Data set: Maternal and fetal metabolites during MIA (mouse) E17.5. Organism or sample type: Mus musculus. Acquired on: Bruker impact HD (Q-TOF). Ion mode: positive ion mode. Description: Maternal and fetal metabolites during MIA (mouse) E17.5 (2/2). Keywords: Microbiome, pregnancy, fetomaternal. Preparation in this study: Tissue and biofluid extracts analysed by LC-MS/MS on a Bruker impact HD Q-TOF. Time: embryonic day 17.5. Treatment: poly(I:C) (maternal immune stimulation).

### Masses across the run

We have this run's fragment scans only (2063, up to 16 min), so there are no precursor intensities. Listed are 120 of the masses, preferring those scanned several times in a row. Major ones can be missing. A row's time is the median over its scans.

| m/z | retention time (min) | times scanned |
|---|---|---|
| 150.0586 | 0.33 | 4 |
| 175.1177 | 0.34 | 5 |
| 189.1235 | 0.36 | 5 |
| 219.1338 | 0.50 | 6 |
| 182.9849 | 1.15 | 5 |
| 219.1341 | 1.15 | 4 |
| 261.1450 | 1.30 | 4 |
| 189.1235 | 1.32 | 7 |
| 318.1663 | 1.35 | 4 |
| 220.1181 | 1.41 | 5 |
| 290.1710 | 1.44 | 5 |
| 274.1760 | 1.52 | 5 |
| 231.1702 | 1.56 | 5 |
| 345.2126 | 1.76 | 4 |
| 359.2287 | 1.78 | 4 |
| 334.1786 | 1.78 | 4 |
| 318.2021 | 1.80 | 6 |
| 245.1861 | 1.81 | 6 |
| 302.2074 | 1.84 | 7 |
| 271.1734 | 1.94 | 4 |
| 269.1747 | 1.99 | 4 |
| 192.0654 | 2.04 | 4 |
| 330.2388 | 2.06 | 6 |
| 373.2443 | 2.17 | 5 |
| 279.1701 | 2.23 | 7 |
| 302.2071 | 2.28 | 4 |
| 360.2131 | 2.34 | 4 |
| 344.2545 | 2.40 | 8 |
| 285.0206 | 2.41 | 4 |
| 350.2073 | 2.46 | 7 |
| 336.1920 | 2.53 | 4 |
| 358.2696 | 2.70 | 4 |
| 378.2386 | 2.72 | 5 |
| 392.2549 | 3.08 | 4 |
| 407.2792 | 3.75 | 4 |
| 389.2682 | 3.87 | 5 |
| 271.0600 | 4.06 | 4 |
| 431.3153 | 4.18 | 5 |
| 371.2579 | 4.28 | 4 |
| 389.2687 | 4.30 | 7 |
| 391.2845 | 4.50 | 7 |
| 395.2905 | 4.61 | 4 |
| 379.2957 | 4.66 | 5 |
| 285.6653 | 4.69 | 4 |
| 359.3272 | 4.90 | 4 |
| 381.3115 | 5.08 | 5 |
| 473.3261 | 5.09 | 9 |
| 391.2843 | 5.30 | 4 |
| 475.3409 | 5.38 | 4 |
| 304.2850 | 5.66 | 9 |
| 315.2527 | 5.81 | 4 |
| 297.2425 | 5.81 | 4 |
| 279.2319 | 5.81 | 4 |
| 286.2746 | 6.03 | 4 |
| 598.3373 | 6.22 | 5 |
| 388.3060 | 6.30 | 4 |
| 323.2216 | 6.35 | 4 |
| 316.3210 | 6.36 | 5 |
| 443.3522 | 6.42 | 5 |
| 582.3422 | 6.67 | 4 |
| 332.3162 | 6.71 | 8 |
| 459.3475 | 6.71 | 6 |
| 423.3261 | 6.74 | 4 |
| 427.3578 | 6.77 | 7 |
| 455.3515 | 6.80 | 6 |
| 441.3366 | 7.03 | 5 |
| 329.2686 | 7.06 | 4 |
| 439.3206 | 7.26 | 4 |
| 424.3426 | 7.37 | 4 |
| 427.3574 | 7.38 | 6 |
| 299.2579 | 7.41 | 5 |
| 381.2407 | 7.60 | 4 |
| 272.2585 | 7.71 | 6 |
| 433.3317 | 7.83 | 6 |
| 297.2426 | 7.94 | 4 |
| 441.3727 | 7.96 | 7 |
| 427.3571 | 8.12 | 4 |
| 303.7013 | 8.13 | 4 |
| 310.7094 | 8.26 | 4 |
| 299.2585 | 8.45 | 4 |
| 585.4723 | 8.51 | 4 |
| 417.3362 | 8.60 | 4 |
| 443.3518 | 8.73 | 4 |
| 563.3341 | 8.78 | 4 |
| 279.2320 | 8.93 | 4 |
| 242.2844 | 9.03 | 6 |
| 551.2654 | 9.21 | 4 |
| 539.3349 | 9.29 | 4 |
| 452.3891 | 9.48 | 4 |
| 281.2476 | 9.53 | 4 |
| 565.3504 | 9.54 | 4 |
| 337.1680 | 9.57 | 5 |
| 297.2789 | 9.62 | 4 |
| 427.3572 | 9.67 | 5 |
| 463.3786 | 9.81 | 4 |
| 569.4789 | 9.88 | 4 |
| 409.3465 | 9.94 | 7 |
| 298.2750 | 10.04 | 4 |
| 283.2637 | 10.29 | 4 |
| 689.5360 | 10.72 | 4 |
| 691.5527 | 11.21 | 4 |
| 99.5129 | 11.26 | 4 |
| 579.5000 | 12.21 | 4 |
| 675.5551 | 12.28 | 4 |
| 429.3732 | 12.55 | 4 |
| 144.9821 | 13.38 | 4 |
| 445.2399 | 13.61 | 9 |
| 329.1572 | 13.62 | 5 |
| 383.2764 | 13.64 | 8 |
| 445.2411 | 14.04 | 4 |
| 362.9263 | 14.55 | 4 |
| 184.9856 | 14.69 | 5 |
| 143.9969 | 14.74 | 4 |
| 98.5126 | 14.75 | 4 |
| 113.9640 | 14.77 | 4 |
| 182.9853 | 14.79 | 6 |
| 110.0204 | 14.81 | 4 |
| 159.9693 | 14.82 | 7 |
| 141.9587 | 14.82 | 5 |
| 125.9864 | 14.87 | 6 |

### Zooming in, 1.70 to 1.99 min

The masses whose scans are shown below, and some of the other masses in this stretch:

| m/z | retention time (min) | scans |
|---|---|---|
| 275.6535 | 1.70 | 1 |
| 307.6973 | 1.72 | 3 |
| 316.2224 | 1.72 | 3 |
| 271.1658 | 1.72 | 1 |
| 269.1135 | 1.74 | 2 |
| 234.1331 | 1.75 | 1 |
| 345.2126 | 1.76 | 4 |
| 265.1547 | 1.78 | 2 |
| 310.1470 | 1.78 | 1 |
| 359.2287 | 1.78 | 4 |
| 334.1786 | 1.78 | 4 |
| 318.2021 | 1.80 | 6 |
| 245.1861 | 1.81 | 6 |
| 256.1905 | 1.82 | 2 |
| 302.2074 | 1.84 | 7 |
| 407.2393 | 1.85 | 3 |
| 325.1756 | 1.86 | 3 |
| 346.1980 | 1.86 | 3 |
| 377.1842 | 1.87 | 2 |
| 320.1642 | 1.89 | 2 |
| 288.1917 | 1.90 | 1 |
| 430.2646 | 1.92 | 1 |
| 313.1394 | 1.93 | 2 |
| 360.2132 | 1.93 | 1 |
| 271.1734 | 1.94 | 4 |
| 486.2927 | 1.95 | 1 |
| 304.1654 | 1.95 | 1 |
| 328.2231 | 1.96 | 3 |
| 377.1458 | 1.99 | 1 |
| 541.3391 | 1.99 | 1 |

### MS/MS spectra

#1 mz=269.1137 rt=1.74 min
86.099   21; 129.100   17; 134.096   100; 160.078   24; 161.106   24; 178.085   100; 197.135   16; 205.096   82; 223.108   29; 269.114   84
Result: C12H17N2O5+; most likely C12H16N2O5 as [M+H]+. No structure assigned. (p = 0.94). Class: Carboxylic acids and derivatives.
Annotated peaks: 134.096 C9H12N+ (C3H5NO5 lost); 205.096 C11H13N2O2+ (CH2O2 + H2O lost); 223.108 C11H15N2O3+ (CH2O2 lost); 269.114 precursor
Chance of each structure for C12H16N2O5 [M+H]+: NC(CCCCn1c(C=O)ccc1C(=O)O)C(=O)O (in silico), p=0.18; not listed, p=0.82

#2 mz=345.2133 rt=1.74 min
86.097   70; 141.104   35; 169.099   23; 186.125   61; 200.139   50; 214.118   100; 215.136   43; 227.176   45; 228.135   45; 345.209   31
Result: C15H29N4O5+; most likely C15H28N4O5 as [M+H]+. No structure assigned. (p = 0.95).
Annotated peaks: 86.097 C5H12N+; 141.104 C7H13N2O+; 200.139 C9H18N3O2+ (C6H11NO3 lost); 214.118 C9H16N3O3+ (C6H13NO2 lost); 227.176 C12H23N2O2+ (C3H6N2O3 lost); 228.135 C10H18N3O3+ (C5H11NO2 lost)
Chance of each structure for C15H28N4O5 [M+H]+: Asn-Val-Ile, CCC(C)C(NC(=O)C(NC(=O)C(N)CC(N)=O)C(C)C)C(=O)O, p=0.07; Asn-Val-Leu, CC(C)CC(NC(=O)C(NC(=O)C(N)CC(N)=O)C(C)C)C(=O)O, p=0.05; Asn-Ile-Val, CCC(C)C(NC(=O)C(N)CC(N)=O)C(=O)NC(C(=O)O)C(C)C, p=0.03; not listed, p=0.85

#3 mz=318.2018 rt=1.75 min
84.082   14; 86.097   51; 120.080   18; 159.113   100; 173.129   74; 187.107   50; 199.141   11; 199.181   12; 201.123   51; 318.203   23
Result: C14H28N3O5+; most likely C14H27N3O5 as [M+H]+. No structure assigned. (p = 0.95). Class: Carboxylic acids and derivatives.
Annotated peaks: 86.097 C5H12N+; 120.080 C8H10N+; 159.113 C7H15N2O2+ (C7H13NO3 lost); 173.129 C8H17N2O2+ (C6H11NO3 lost); 187.107 C8H15N2O3+ (C6H13NO2 lost); 199.181 C11H23N2O+ (C3H5NO4 lost); 201.123 C9H17N2O3+ (C5H11NO2 lost); 318.203 precursor
Chance of each structure for C14H27N3O5 [M+H]+: Ser-Val-Ile, CCC(C)C(NC(=O)C(NC(=O)C(N)CO)C(C)C)C(=O)O, p=0.12; Ser-Val-Leu, CC(C)CC(NC(=O)C(NC(=O)C(N)CO)C(C)C)C(=O)O, p=0.06; not listed, p=0.82

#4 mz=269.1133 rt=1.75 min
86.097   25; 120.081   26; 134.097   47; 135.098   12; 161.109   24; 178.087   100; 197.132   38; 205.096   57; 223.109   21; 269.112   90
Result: C12H17N2O5+; most likely C12H16N2O5 as [M+H]+. No structure assigned. (p = 0.84).
Annotated peaks: 86.097 C5H12N+ (C7H5NO5 lost); 120.081 C8H10N+ (C4H7NO5 lost); 134.097 C9H12N+ (C3H5NO5 lost); 161.109 C10H13N2+ (C2H4O5 lost); 178.087 C10H12NO2+ (C2H5NO3 lost); 205.096 C11H13N2O2+ (CH2O2 + H2O lost); 223.109 C11H15N2O3+ (CH2O2 lost); 269.112 precursor

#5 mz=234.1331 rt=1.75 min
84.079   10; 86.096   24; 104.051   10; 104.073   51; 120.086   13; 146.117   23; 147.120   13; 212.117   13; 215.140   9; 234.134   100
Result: Composition C10H20NO5+; not identified further. This scan alone may not settle the call.

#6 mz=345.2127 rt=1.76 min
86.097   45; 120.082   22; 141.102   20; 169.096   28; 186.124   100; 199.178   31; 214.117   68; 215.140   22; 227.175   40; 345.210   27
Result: C15H29N4O5+; most likely C15H28N4O5 as [M+H]+. No structure assigned. (p = 0.92).
Annotated peaks: 86.097 C5H12N+; 141.102 C7H13N2O+; 169.096 C8H13N2O2+ (C7H16N2O3 lost); 186.124 C8H16N3O2+ (C7H13NO3 lost); 215.140 C10H19N2O3+ (C5H10N2O2 lost); 227.175 C12H23N2O2+ (C3H6N2O3 lost); 345.210 precursor
Chance of each structure for C15H28N4O5 [M+H]+: Asn-Val-Ile, CCC(C)C(NC(=O)C(NC(=O)C(N)CC(N)=O)C(C)C)C(=O)O, p=0.07; Asn-Val-Leu, CC(C)CC(NC(=O)C(NC(=O)C(N)CC(N)=O)C(C)C)C(=O)O, p=0.05; Asn-Ile-Val, CCC(C)C(NC(=O)C(N)CC(N)=O)C(=O)NC(C(=O)O)C(C)C, p=0.03; not listed, p=0.85

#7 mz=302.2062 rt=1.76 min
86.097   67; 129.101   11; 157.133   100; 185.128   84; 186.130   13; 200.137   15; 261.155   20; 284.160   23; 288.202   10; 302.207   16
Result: C14H28N3O4+; most likely C14H27N3O4 as [M+H]+. No structure assigned. This scan alone may not settle the call. (p = 0.92).
Annotated peaks: 86.097 C5H12N+; 157.133 C8H17N2O+ (C6H11NO3 lost); 185.128 C9H17N2O2+ (C5H11NO2 lost); 302.207 precursor
Chance of each structure for C14H27N3O4 [M+H]+: Ala-Leu-Val, CC(C)CC(NC(=O)C(C)N)C(=O)NC(C(=O)O)C(C)C, p=0.16; Ala-Ile-Val, CCC(C)C(NC(=O)C(C)N)C(=O)NC(C(=O)O)C(C)C, p=0.08; Ala-Val-Leu, CC(C)CC(NC(=O)C(NC(=O)C(C)N)C(C)C)C(=O)O, p=0.03; not listed, p=0.73

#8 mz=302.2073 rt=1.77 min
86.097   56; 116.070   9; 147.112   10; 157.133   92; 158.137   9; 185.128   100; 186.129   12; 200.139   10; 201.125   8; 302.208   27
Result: C14H28N3O4+; most likely C14H27N3O4 as [M+H]+. No structure assigned. (p = 0.90).
Annotated peaks: 86.097 C5H12N+; 116.070 C5H10NO2+ (C9H18N2O2 lost); 147.112 C6H15N2O2+ (C8H13NO2 lost); 157.133 C8H17N2O+ (C6H11NO3 lost); 185.128 C9H17N2O2+ (C5H11NO2 lost); 200.139 C9H18N3O2+ (C5H10O2 lost); 201.125 C9H17N2O3+ (C5H11NO lost); 302.208 precursor
Chance of each structure for C14H27N3O4 [M+H]+: Ala-Ile-Val, CCC(C)C(NC(=O)C(C)N)C(=O)NC(C(=O)O)C(C)C, p=0.06; Ala-Leu-Val, CC(C)CC(NC(=O)C(C)N)C(=O)NC(C(=O)O)C(C)C, p=0.04; not listed, p=0.90

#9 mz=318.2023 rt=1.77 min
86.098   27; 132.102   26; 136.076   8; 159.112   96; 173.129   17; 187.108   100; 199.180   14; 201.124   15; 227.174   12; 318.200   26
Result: C14H28N3O5+; most likely C14H27N3O5 as [M+H]+. No structure assigned. (p = 0.95). Class: Carboxylic acids and derivatives.
Annotated peaks: 86.098 C5H12N+; 132.102 C6H14NO2+ (C8H14N2O3 lost); 136.076 C8H10NO+; 159.112 C7H15N2O2+ (C7H13NO3 lost); 173.129 C8H17N2O2+ (C6H11NO3 lost); 187.108 C8H15N2O3+ (C6H13NO2 lost); 199.180 C11H23N2O+ (C3H5NO4 lost); 201.124 C9H17N2O3+ (C5H11NO2 lost); 318.200 precursor
Chance of each structure for C14H27N3O5 [M+H]+: Ser-Val-Ile, CCC(C)C(NC(=O)C(NC(=O)C(N)CO)C(C)C)C(=O)O, p=0.12; Ser-Val-Leu, CC(C)CC(NC(=O)C(NC(=O)C(N)CO)C(C)C)C(=O)O, p=0.06; not listed, p=0.82

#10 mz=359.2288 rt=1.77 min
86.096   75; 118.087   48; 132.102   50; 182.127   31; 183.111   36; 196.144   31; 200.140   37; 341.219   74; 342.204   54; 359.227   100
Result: C16H31N4O5+; most likely C16H30N4O5 as [M+H]+. No structure assigned. (p = 0.99).
Annotated peaks: 86.096 C5H12N+; 118.087 C5H12NO2+; 132.102 C6H14NO2+; 196.144 C10H18N3O+ (C6H13NO4 lost); 200.140 C9H18N3O2+ (C7H13NO3 lost); 341.219 C16H29N4O4+ (H2O lost); 342.204 C16H28N3O5+ (NH3 lost); 359.227 precursor

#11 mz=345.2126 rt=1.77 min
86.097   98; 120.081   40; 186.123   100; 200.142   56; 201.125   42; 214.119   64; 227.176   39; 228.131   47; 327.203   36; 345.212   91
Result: C15H29N4O5+; most likely C15H28N4O5 as [M+H]+. No structure assigned. (p = 0.94).
Annotated peaks: 86.097 C5H12N+; 120.081 C8H10N+; 186.123 C8H16N3O2+ (C7H13NO3 lost); 214.119 C9H16N3O3+ (C6H13NO2 lost); 227.176 C12H23N2O2+ (C3H6N2O3 lost); 327.203 C15H27N4O4+ (H2O lost); 345.212 precursor

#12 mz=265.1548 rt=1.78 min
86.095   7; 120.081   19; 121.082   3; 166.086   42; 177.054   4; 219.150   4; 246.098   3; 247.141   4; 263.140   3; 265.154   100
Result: C14H21N2O3+; most likely C14H20N2O3 as [M+H]+. No structure assigned. (p = 0.93). Class: Carboxylic acids and derivatives.
Annotated peaks: 120.081 C8H10N+ (C6H11NO3 lost); 166.086 C9H12NO2+ (C5H9NO lost); 177.054 C10H9O3+ (C4H12N2 lost); 219.150 C13H19N2O+ (CH2O2 lost); 265.154 precursor

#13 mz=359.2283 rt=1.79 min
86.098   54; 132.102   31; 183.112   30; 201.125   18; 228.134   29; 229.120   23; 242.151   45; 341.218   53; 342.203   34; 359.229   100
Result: C16H31N4O5+; most likely C16H30N4O5 as [M+H]+. No structure assigned. (p = 0.95).
Annotated peaks: 86.098 C5H12N+; 132.102 C6H14NO2+; 183.112 C9H15N2O2+ (C7H16N2O3 lost); 201.125 C9H17N2O3+ (C7H14N2O2 lost); 228.134 C10H18N3O3+ (C6H13NO2 lost); 229.120 C10H17N2O4+ (C6H14N2O lost); 242.151 C11H20N3O3+ (C5H11NO2 lost); 341.218 C16H29N4O4+ (H2O lost); 342.203 C16H28N3O5+ (NH3 lost); 359.229 precursor

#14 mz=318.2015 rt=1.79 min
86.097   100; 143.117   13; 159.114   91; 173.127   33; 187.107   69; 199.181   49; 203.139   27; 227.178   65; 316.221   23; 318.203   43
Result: C14H28N3O5+; most likely C14H27N3O5 as [M+H]+. No structure assigned. (p = 0.95).
Annotated peaks: 86.097 C5H12N+; 143.117 C7H15N2O+ (C7H13NO4 lost); 159.114 C7H15N2O2+ (C7H13NO3 lost); 187.107 C8H15N2O3+ (C6H13NO2 lost); 199.181 C11H23N2O+ (C3H5NO4 lost); 203.139 C9H19N2O3+ (C5H9NO2 lost); 318.203 precursor

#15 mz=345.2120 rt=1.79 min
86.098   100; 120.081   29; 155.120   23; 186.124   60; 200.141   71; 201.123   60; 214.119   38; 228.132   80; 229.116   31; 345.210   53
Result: Fragments with one fitting formula: 120.081 C8H10N+. Formula: undetermined. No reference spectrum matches.

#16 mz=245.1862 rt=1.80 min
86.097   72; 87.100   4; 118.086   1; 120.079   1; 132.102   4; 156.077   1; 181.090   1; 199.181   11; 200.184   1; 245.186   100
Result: Composition C12H25N2O3+; not identified further. (p = 1.00). Class: Carboxylic acids and derivatives. Possibly formed in the source.
Annotated peaks: 86.097 C5H12N+ (C7H13NO3 lost); 132.102 C6H14NO2+ (C6H11NO lost); 199.181 C11H23N2O+ (CH2O2 lost); 245.186 precursor

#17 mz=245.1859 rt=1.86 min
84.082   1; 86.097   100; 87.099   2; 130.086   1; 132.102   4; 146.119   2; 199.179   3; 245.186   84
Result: Composition C12H25N2O3+; not identified further. (p = 1.00). Class: Carboxylic acids and derivatives.
Annotated peaks: 86.097 C5H12N+ (C7H13NO3 lost); 132.102 C6H14NO2+ (C6H11NO lost); 245.186 precursor

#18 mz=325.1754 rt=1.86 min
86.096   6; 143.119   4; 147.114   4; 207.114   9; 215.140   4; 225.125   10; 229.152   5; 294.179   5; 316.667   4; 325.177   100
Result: Fragments with one fitting formula: 143.119 C7H15N2O+, 86.096 C5H12N+. Formula candidates: C16H25N2O5+, score 0.14. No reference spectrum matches.

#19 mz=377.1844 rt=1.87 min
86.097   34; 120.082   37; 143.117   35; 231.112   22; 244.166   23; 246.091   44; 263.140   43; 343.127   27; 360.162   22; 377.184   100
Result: Fragments with one fitting formula: 120.082 C8H10N+, 86.097 C5H12N+. Formula candidates: C15H29N4O5S+, score 0.32. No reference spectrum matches.

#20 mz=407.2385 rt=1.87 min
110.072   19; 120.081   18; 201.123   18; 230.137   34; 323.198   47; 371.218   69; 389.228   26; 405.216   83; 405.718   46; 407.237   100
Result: Neutral losses: H2O to 389.228, 2 H2O to 371.218. Fragments with one fitting formula: 120.081 C8H10N+. Formula: undetermined. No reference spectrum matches.

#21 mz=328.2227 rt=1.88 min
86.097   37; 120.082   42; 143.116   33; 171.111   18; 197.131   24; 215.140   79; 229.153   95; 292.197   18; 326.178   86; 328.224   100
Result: Tentative composition C16H30N3O4+. This scan alone may not settle the call. (p = 0.78).
Annotated peaks: 86.097 C5H12N+; 120.082 C8H10N+; 215.140 C10H19N2O3+ (C6H11NO lost); 229.153 C11H21N2O3+ (C5H9NO lost); 328.224 precursor
Chance of each structure for C16H29N3O4 [M+H]+: Ile-Pro-Val, CCC(C)C(N)C(=O)N1CCCC1C(=O)NC(C(=O)O)C(C)C, p=0.27; Leu-Pro-Val, CC(C)CC(N)C(=O)N1CCCC1C(=O)NC(C(=O)O)C(C)C, p=0.04; not listed, p=0.69

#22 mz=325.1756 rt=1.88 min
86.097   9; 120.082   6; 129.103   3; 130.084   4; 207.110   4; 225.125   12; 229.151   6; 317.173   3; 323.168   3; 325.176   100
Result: Formula candidates: C16H25N2O5+, score 0.76. Top candidate: [M+H]+ of C16H24N2O5. Assuming C16H25N2O5+: fragment formulas: 225.125 C11H17N2O3+, 129.103 C6H13N2O+, 120.082 C8H10N+, 86.097 C5H12N+. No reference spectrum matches.

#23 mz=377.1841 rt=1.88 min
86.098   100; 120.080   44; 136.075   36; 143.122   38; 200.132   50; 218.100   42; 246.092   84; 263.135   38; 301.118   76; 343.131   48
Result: Formula: undetermined. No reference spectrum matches.

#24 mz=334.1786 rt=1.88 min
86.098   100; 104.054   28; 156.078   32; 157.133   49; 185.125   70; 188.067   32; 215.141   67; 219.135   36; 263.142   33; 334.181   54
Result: Fragments with one fitting formula: 86.098 C5H12N+. Formula: undetermined. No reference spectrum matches.

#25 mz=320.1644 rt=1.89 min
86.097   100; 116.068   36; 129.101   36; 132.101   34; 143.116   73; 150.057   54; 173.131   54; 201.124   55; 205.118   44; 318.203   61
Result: Fragments with one fitting formula: 86.097 C5H12N+. Formula: undetermined. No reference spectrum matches.

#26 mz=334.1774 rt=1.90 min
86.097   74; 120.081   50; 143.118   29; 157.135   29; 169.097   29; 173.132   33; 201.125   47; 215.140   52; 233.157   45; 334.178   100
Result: Tentative composition C14H28N3O4S+. The call may need more than this one scan. (p = 0.64).
Annotated peaks: 86.097 C5H12N+; 120.081 C8H10N+; 143.118 C7H15N2O+ (C7H13NO3S lost); 157.135 C8H17N2O+ (C6H11NO3S lost); 169.097 C8H13N2O2+ (C6H15NO2S lost); 173.132 C13H17+; 201.125 C9H17N2O3+ (C5H11NOS lost); 215.140 C10H19N2O3+ (C4H9NOS lost); 233.157 C12H25O2S+ (C2H3N3O2 lost); 334.178 precursor

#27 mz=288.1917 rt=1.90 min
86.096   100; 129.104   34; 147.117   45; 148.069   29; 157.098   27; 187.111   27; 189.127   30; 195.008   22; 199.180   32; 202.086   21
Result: Tentative composition C13H26N3O4+. This scan alone may not settle the call.

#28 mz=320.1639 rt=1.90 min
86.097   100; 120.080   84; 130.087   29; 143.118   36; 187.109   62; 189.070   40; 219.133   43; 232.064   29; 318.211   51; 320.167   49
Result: Fragments with one fitting formula: 130.087 C6H12NO2+, 86.097 C5H12N+. Formula: undetermined. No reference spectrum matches.

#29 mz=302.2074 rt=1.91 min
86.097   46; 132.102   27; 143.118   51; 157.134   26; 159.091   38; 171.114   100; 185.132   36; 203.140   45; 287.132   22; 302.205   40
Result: Tentative composition C14H28N3O4+. (p = 0.58).
Annotated peaks: 86.097 C5H12N+; 132.102 C6H14NO2+ (C8H14N2O2 lost); 143.118 C7H15N2O+ (C7H13NO3 lost); 157.134 C8H17N2O+ (C6H11NO3 lost); 159.091 C10H11N2+; 171.114 C8H15N2O2+ (C6H13NO2 lost); 203.140 C9H19N2O3+ (C5H9NO lost); 302.205 precursor
Chance of each structure for C14H27N3O4 [M+H]+: Ile-Gly-Ile, CCC(C)C(N)C(=O)NCC(=O)NC(C(=O)O)C(C)CC, p=0.09; CC(C)CC(N)C(=O)NCC(=O)NC(CC(C)C)C(=O)O, p=0.06; Gly-Leu-Ile, CCC(C)C(NC(=O)C(CC(C)C)NC(=O)CN)C(=O)O, p=0.03; Gly-Ile-Leu, CCC(C)C(NC(=O)CN)C(=O)NC(CC(C)C)C(=O)O, p=0.03; not listed, p=0.79

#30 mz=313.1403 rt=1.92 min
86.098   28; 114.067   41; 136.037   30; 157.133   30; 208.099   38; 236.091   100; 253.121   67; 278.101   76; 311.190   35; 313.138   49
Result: Tentative composition C14H21N2O6+. This scan alone may not settle the call. (p = 0.78).
Annotated peaks: 86.098 C5H12N+; 157.133 C8H17N2O+ (C6H4O5 lost); 208.099 C11H14NO3+ (C3H7NO3 lost); 236.091 C12H14NO4+ (C2H7NO2 lost); 253.121 C12H17N2O4+ (C2H4O2 lost); 278.101 C14H16NO5+ (H2O + NH3 lost); 313.138 precursor

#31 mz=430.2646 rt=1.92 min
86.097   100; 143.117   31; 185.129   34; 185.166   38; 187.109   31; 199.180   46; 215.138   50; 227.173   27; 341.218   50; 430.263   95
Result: Fragments with one fitting formula: 86.097 C5H12N+. Formula: undetermined. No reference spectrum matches.

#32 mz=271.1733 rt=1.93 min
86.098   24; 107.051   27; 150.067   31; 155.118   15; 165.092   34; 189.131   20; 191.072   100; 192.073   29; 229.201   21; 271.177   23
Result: Formula: undetermined. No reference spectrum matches.

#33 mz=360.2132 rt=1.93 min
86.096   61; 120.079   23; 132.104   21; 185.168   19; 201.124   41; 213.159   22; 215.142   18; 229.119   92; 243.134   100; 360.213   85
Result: C16H30N3O6+; most likely C16H29N3O6 as [M+H]+. No structure assigned. (p = 0.88).
Annotated peaks: 86.096 C5H12N+; 201.124 C9H17N2O3+ (C7H13NO3 lost); 213.159 C11H21N2O2+ (C5H9NO4 lost); 229.119 C10H17N2O4+ (C6H13NO2 lost); 243.134 C11H19N2O4+ (C5H11NO2 lost); 360.213 precursor

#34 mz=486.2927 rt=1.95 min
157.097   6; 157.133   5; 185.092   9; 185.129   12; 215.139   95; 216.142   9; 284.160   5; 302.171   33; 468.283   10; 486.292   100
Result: C22H40N5O7+; most likely C22H39N5O7 as [M+H]+. No structure assigned. (p = 1.00). Class: Polypeptides.
Annotated peaks: 157.097 C7H13N2O2+; 157.133 C8H17N2O+; 185.092 C8H13N2O3+; 185.129 C9H17N2O2+; 215.139 C10H19N2O3+; 284.160 C13H22N3O4+; 302.171 C13H24N3O5+ (C9H16N2O2 lost); 468.283 C22H38N5O6+ (H2O lost); 486.292 precursor
Chance of each structure for C22H39N5O7 [M+H]+: CC(C)CC(N)C(=O)NC(C)C(=O)NC(CO)C(=O)N1CCCC1C(=O)NC(C(=O)O)C(C)C (in silico), p=0.09; CC(C)CC(NC(=O)C(C)N)C(=O)NC(CO)C(=O)N1CCCC1C(=O)NC(C(=O)O)C(C)C (in silico), p=0.03; not listed, p=0.88

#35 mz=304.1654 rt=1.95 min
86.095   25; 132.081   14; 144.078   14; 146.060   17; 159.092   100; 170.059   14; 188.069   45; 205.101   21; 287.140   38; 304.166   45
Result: Likely Val-trp, CC(C)C(N)C(=O)NC(Cc1c[nH]c2ccccc12)C(=O)O or a close isomer (C16H21N3O3, [M+H]+). (p = 0.80). Class: Carboxylic acids and derivatives.
Annotated peaks: 86.095 C5H12N+; 132.081 C9H10N+ (C7H12N2O3 lost); 144.078 C5H10N3O2+ (C11H12O lost); 146.060 C9H8NO+ (C7H14N2O2 lost); 159.092 C10H11N2+ (C6H11NO3 lost); 170.059 C11H8NO+ (C5H14N2O2 lost); 287.140 C16H19N2O3+ (NH3 lost); 304.166 precursor
Chance of each structure for C16H21N3O3 [M+H]+: Val-trp, CC(C)C(N)C(=O)NC(Cc1c[nH]c2ccccc12)C(=O)O, p=0.27; tryptophylvaline, CC(C)C(NC(=O)C(N)Cc1c[nH]c2ccccc12)C(=O)O, p=0.15; 2-(2-aminopentanoylamino)-3-(1H-indol-3-yl)propanoic acid, CCCC(N)C(=O)NC(Cc1c[nH]c2ccccc12)C(=O)O, p=0.04; not listed, p=0.54

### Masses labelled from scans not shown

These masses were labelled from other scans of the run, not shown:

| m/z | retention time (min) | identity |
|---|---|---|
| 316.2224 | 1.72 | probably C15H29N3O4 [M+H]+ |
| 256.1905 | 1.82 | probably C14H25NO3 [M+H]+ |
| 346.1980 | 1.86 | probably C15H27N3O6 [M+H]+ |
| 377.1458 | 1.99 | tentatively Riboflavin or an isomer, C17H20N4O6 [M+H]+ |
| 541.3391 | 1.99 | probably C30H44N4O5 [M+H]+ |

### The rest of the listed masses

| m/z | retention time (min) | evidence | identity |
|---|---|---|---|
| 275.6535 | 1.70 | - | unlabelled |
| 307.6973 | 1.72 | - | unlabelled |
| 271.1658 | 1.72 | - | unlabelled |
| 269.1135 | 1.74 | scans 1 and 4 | probably C12H16N2O5 [M+H]+ |
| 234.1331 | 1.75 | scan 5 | probably C10H20NO5+ |
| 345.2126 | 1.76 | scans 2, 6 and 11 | probably C15H28N4O5 [M+H]+ |
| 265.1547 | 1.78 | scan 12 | probably C14H20N2O3 [M+H]+ |
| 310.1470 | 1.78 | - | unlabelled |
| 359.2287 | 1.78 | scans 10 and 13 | probably C16H30N4O5 [M+H]+ |
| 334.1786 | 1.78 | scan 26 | tentatively C14H28N3O4S+ |
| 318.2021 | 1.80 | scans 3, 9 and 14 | probably C14H27N3O5 [M+H]+ |
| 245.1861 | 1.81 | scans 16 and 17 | C12H25N2O3+ |
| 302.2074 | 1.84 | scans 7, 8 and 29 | probably C14H27N3O4 [M+H]+ |
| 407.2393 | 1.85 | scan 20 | unlabelled |
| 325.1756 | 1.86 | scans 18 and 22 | unlabelled |
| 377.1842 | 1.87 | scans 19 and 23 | unlabelled |
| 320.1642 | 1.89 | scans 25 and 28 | unlabelled |
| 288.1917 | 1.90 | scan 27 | tentatively C13H26N3O4+ |
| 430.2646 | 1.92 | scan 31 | unlabelled |
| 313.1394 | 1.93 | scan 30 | tentatively C14H21N2O6+ |
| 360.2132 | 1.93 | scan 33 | probably C16H29N3O6 [M+H]+ |
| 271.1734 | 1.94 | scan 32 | unlabelled |
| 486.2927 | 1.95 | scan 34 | probably C22H39N5O7 [M+H]+ |
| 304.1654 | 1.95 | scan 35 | likely Val-trp or an isomer, C16H21N3O3 [M+H]+ |
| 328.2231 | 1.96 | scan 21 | tentatively C16H30N3O4+ |